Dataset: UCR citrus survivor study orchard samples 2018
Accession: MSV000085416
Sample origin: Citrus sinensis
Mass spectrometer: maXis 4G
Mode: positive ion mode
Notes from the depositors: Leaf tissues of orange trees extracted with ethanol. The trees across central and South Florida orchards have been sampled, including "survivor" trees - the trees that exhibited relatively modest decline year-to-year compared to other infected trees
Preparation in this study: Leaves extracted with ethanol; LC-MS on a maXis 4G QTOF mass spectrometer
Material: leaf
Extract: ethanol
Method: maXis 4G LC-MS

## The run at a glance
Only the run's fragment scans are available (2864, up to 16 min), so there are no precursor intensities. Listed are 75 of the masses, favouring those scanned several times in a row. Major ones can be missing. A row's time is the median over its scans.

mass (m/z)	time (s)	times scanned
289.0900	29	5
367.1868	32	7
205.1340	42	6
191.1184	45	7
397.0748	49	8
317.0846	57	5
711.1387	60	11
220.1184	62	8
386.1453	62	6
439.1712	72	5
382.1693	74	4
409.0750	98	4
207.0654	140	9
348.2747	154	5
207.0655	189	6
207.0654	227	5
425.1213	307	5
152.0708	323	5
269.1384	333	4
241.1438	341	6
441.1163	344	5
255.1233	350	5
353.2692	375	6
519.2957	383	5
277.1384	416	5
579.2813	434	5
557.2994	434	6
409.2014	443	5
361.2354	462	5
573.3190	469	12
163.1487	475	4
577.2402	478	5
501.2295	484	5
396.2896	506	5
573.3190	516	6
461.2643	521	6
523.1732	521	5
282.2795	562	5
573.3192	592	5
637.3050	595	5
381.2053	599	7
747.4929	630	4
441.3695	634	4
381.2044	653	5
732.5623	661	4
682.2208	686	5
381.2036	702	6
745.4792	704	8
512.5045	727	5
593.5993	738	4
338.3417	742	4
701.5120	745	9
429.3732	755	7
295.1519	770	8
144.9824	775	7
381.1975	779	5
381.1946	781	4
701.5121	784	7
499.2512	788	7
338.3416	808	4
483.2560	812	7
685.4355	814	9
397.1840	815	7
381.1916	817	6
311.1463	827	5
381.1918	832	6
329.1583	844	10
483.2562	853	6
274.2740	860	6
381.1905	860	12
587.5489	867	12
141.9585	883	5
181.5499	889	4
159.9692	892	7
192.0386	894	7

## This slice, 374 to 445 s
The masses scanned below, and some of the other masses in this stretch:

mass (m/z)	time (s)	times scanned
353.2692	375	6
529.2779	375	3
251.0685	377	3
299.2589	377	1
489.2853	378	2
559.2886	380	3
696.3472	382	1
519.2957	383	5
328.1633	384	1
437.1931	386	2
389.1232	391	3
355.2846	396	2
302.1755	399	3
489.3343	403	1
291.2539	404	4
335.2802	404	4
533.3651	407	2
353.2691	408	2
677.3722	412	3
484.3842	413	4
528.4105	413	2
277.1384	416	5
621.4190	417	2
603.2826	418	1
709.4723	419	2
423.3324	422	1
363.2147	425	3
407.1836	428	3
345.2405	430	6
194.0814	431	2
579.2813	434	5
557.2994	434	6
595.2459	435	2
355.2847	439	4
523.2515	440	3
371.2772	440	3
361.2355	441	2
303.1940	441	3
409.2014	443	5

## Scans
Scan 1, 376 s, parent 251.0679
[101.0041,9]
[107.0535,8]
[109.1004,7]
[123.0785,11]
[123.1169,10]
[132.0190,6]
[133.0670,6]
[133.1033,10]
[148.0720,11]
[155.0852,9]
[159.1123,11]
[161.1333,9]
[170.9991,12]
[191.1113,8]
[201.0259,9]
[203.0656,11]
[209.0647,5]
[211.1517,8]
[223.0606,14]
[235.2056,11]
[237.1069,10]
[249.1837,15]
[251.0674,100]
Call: The ion is C14H12NaO3+. This ion alone may not settle the call.

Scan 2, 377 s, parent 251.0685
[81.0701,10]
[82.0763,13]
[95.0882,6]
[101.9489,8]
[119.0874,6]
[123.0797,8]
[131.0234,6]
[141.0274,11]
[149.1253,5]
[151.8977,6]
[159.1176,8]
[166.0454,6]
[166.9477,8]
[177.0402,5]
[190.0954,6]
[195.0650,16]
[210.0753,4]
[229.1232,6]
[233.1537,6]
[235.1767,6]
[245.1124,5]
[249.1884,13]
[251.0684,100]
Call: Tentative composition C14H12NaO3+.

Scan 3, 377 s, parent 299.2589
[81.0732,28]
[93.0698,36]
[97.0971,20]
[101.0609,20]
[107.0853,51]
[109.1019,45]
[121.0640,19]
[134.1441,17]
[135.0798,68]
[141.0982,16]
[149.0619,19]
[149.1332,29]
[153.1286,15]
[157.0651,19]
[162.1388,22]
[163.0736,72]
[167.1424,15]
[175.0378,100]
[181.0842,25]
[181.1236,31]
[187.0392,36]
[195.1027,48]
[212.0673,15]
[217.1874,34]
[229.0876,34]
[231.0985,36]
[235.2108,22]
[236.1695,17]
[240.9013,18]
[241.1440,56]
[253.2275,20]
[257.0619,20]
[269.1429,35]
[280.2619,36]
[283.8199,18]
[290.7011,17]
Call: Tentative composition C18H35O3+.

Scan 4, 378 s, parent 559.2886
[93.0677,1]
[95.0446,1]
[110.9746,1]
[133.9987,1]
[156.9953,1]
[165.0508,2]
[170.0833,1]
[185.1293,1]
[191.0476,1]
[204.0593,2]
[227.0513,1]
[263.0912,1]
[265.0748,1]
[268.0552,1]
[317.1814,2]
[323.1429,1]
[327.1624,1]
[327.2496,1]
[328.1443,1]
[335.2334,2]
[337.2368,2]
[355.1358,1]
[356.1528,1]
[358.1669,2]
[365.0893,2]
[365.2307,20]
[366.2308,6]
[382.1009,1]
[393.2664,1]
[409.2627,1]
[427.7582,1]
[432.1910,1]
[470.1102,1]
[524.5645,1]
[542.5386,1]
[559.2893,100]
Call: Tentative composition C29H44NaO9+. A better scan would help confirm this.
Possible structures for C29H44O9 [M+Na]+ (probability): 10% CCC(C)C(=O)OC1CCC2(CO2)C2(COC(C)=O)C(OC(C)=O)CC(C)C(C)(C3CC4CCOC4O3)C12; 7% Ajubractin C, CCC(C)C(=O)OC1CCC2C(C)(C3CC4CCOC4O3)C(C)CC(OC(C)=O)C2(COC(C)=O)C12CO2; 83% other
Annotated peaks: 191.0476 = C12H8NaO+; 263.0912 = C14H15O5+; 327.2496 = C17H36NaO4+; 335.2334 = C22H32NaO+; 355.1358 = C15H24NaO8+; 365.2307 = C19H34NaO5+; 559.2893 = C29H44NaO9+ precursor

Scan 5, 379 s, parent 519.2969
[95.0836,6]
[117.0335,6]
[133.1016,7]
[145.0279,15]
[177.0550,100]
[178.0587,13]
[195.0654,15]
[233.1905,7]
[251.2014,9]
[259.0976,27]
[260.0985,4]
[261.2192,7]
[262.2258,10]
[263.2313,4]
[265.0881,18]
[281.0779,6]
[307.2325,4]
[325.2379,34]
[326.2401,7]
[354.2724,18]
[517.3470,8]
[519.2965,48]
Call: Tentative composition C29H43O8+. A better scan would help confirm this.
Annotated peaks: 117.0335 = C8H5O+; 133.1016 = C10H13+; 145.0279 = C9H5O2+; 177.0550 = C10H9O3+; 195.0654 = C10H11O4+; 233.1905 = C16H25O+; 251.2014 = C16H27O2+; 259.0976 = C15H15O4+; 325.2379 = C19H33O4+; 519.2965 = C29H43O8+ precursor

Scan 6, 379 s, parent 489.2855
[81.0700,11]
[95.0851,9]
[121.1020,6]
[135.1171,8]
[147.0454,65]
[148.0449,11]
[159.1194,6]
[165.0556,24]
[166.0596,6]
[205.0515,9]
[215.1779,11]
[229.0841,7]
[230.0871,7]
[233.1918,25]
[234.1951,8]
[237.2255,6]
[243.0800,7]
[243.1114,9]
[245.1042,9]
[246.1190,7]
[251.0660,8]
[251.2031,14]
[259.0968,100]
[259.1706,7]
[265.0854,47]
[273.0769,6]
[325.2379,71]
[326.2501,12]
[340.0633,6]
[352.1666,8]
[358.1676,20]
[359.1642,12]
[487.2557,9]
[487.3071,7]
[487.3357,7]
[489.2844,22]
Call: Tentative composition C28H41O7+. A better scan would help confirm this.
Annotated peaks: 81.0700 = C6H9+; 95.0851 = C7H11+; 121.1020 = C9H13+; 135.1171 = C10H15+; 165.0556 = C9H9O3+; 243.0800 = C18H11O+; 259.0968 = C15H15O4+; 259.1706 = C17H23O2+; 265.0854 = C17H13O3+; 273.0769 = C15H13O5+; 325.2379 = C19H33O4+; 489.2844 = C28H41O7+ precursor

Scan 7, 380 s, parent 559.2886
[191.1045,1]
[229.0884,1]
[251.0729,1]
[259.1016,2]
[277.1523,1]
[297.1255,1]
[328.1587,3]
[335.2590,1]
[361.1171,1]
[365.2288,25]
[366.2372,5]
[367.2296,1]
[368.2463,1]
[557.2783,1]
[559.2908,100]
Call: Tentative composition C29H44NaO9+. A better scan would help confirm this.
Possible structures for C29H44O9 [M+Na]+ (probability): 10% CCC(C)C(=O)OC1CCC2(CO2)C2(COC(C)=O)C(OC(C)=O)CC(C)C(C)(C3CC4CCOC4O3)C12; 7% Ajubractin C, CCC(C)C(=O)OC1CCC2C(C)(C3CC4CCOC4O3)C(C)CC(OC(C)=O)C2(COC(C)=O)C12CO2; 83% other
Annotated peaks: 191.1045 = C10H16NaO2+; 251.0729 = C7H16NaO8+; 259.1016 = C8H19O9+; 335.2590 = C21H35O3+; 365.2288 = C19H34NaO5+; 559.2908 = C29H44NaO9+ precursor

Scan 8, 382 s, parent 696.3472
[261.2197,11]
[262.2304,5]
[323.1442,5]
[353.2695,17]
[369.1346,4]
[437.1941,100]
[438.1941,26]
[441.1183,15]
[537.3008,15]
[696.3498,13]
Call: Ion C39H44F2N7O3+; neutral C39H43F2N7O3, RDBE 21; structure open.
Annotated peaks: 261.2197 = C11H26FN6+; 353.2695 = C22H33N4+; 437.1941 = C27H27F2O3+; 441.1183 = C27H17F2NO3+•; 696.3498 = C39H44F2N7O3+ precursor

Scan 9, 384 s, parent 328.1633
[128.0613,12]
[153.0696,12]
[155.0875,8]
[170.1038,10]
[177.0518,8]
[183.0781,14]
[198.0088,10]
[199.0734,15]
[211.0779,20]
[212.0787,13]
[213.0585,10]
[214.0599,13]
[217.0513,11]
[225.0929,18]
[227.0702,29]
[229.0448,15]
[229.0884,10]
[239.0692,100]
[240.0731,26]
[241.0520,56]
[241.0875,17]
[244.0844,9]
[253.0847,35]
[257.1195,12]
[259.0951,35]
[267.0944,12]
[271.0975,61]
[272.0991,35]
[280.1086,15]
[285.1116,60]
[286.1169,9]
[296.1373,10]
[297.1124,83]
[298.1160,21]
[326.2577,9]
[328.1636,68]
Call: Likely calcium adduct ion: CaC15H30NO2S+.

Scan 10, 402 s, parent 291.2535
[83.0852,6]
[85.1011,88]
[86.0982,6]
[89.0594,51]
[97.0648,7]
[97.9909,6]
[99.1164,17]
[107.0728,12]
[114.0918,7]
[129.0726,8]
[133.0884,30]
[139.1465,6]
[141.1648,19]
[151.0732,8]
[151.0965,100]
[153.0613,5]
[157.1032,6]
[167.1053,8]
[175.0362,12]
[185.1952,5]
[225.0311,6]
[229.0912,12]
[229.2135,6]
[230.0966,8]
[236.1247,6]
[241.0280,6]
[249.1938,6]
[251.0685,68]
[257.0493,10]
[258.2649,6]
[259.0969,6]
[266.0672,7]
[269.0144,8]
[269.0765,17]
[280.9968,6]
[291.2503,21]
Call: C16H35O4+; most likely C16H34O4 as [M+H]+. No structure assigned. Likely class: Organooxygen compounds.
Possible structures for C16H34O4 [M+H]+ (probability): 15% 2-[2-(2-decoxyethoxy)ethoxy]ethanol, CCCCCCCCCCOCCOCCOCCO; 85% other
Annotated peaks: 83.0852 = C6H11+; 85.1011 = C6H13+; 97.0648 = C6H9O+; 99.1164 = C7H15+; 141.1648 = C10H21+; 151.0965 = C6H15O4+; 291.2503 = C16H35O4+ precursor

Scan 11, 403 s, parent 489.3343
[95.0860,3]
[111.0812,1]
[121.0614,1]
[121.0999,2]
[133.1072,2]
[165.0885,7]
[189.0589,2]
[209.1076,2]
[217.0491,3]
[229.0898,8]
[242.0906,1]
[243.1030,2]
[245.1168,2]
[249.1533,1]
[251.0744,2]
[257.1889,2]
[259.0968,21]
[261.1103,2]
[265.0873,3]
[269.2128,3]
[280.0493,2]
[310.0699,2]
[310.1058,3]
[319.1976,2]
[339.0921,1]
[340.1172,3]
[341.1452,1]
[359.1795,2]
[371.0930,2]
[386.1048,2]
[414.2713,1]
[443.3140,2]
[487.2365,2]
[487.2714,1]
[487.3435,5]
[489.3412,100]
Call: By mass alone: 111.0812 C7H11O+, 95.0860 C7H11+.

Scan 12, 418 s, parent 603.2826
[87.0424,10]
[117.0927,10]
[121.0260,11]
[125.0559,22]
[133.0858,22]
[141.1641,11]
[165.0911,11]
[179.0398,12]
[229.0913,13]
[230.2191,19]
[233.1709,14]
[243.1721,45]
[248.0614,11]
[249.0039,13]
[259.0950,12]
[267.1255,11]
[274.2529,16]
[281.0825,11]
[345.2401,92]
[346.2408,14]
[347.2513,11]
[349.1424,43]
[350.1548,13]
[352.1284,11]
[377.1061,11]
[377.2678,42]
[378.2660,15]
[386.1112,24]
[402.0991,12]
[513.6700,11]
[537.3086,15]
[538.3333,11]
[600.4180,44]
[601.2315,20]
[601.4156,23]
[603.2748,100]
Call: By mass alone: 141.1641 C10H21+, 133.0858 C6H13O3+. Commonly read as 133.0858 (polyethylene glycol unit), though other structures fit.

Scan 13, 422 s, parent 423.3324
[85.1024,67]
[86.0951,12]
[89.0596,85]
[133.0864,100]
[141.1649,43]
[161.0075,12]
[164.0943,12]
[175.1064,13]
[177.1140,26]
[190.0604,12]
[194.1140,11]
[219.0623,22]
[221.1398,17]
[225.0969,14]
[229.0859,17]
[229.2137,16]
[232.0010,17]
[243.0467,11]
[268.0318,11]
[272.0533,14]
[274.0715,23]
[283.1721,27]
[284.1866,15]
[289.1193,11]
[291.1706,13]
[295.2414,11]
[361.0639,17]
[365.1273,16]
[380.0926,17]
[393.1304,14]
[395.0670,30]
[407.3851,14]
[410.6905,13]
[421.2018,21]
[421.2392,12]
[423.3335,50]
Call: By mass alone: 133.0864 C6H13O3+, 89.0596 C4H9O2+. Commonly read as 133.0864 (polyethylene glycol unit), 89.0596 (polyethylene glycol unit), though other structures fit.

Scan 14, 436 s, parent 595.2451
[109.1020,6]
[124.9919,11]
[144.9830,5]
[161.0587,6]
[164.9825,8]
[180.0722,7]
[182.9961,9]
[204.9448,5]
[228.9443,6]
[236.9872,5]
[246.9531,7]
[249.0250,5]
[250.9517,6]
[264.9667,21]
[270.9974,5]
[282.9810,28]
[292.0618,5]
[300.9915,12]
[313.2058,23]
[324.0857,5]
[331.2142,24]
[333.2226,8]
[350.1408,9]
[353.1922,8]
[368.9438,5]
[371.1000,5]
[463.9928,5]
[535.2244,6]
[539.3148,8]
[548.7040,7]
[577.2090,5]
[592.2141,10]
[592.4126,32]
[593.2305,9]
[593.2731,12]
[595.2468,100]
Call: Mass differences fit C2H4O2 to 535.2244. By mass alone: 109.1020 C8H13+.

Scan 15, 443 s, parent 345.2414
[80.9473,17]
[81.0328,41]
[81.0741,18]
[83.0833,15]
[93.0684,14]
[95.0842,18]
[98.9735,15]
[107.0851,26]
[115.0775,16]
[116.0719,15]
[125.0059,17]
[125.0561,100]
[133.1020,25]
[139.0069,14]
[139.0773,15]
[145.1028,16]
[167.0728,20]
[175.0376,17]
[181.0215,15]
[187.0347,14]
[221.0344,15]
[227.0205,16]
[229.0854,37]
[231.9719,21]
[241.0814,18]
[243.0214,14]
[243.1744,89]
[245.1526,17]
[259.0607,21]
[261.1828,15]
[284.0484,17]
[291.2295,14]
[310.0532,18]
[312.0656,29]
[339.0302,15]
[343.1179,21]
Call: Tentative composition C20H34NaO3+. A better scan would help confirm this. Much of the strong signal is not assigned to this ion.

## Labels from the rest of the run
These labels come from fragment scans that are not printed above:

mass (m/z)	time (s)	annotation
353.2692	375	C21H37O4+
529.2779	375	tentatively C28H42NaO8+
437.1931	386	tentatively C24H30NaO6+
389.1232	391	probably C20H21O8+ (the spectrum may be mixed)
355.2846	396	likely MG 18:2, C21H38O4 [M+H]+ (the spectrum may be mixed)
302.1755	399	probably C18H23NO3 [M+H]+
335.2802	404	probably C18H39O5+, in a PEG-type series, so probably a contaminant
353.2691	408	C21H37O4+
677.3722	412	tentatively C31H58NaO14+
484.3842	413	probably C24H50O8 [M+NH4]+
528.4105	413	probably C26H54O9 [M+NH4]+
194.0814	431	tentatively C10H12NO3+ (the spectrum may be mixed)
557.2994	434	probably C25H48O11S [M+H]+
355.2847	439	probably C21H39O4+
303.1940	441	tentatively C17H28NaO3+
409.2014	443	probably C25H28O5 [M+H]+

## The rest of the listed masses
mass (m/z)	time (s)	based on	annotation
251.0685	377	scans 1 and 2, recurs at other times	probably C14H12NaO3+ (perhaps background, or a peak's tail)
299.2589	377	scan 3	tentatively C18H35O3+
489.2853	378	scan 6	tentatively C28H41O7+
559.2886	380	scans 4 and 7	tentatively C29H44NaO9+
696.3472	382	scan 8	C39H44F2N7O3+
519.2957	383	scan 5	tentatively C29H43O8+
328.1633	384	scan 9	probably a calcium adduct ion
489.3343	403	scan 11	unlabelled
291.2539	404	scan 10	probably C16H34O4 [M+H]+, in a PEG-type series, so probably a contaminant
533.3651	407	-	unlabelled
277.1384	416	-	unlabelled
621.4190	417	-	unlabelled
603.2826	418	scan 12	unlabelled
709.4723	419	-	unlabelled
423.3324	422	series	probably a PEG-type polymer or detergent, one of a series 44.026 Da apart in neutral mass
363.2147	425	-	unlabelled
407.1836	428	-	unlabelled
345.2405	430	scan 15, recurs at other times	tentatively C20H34NaO3+ (the spectrum may be mixed) (perhaps background, or a peak's tail)
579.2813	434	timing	probably [M+Na]+ of the molecule that gives 557.2994 (C25H48O11S)
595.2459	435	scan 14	unlabelled
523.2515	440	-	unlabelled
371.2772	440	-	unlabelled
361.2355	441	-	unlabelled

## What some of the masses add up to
- At 434 s, 2 masses probably come from one molecule, C25H48O11S: 557.2994 [M+H]+ and 579.2813 [M+Na]+.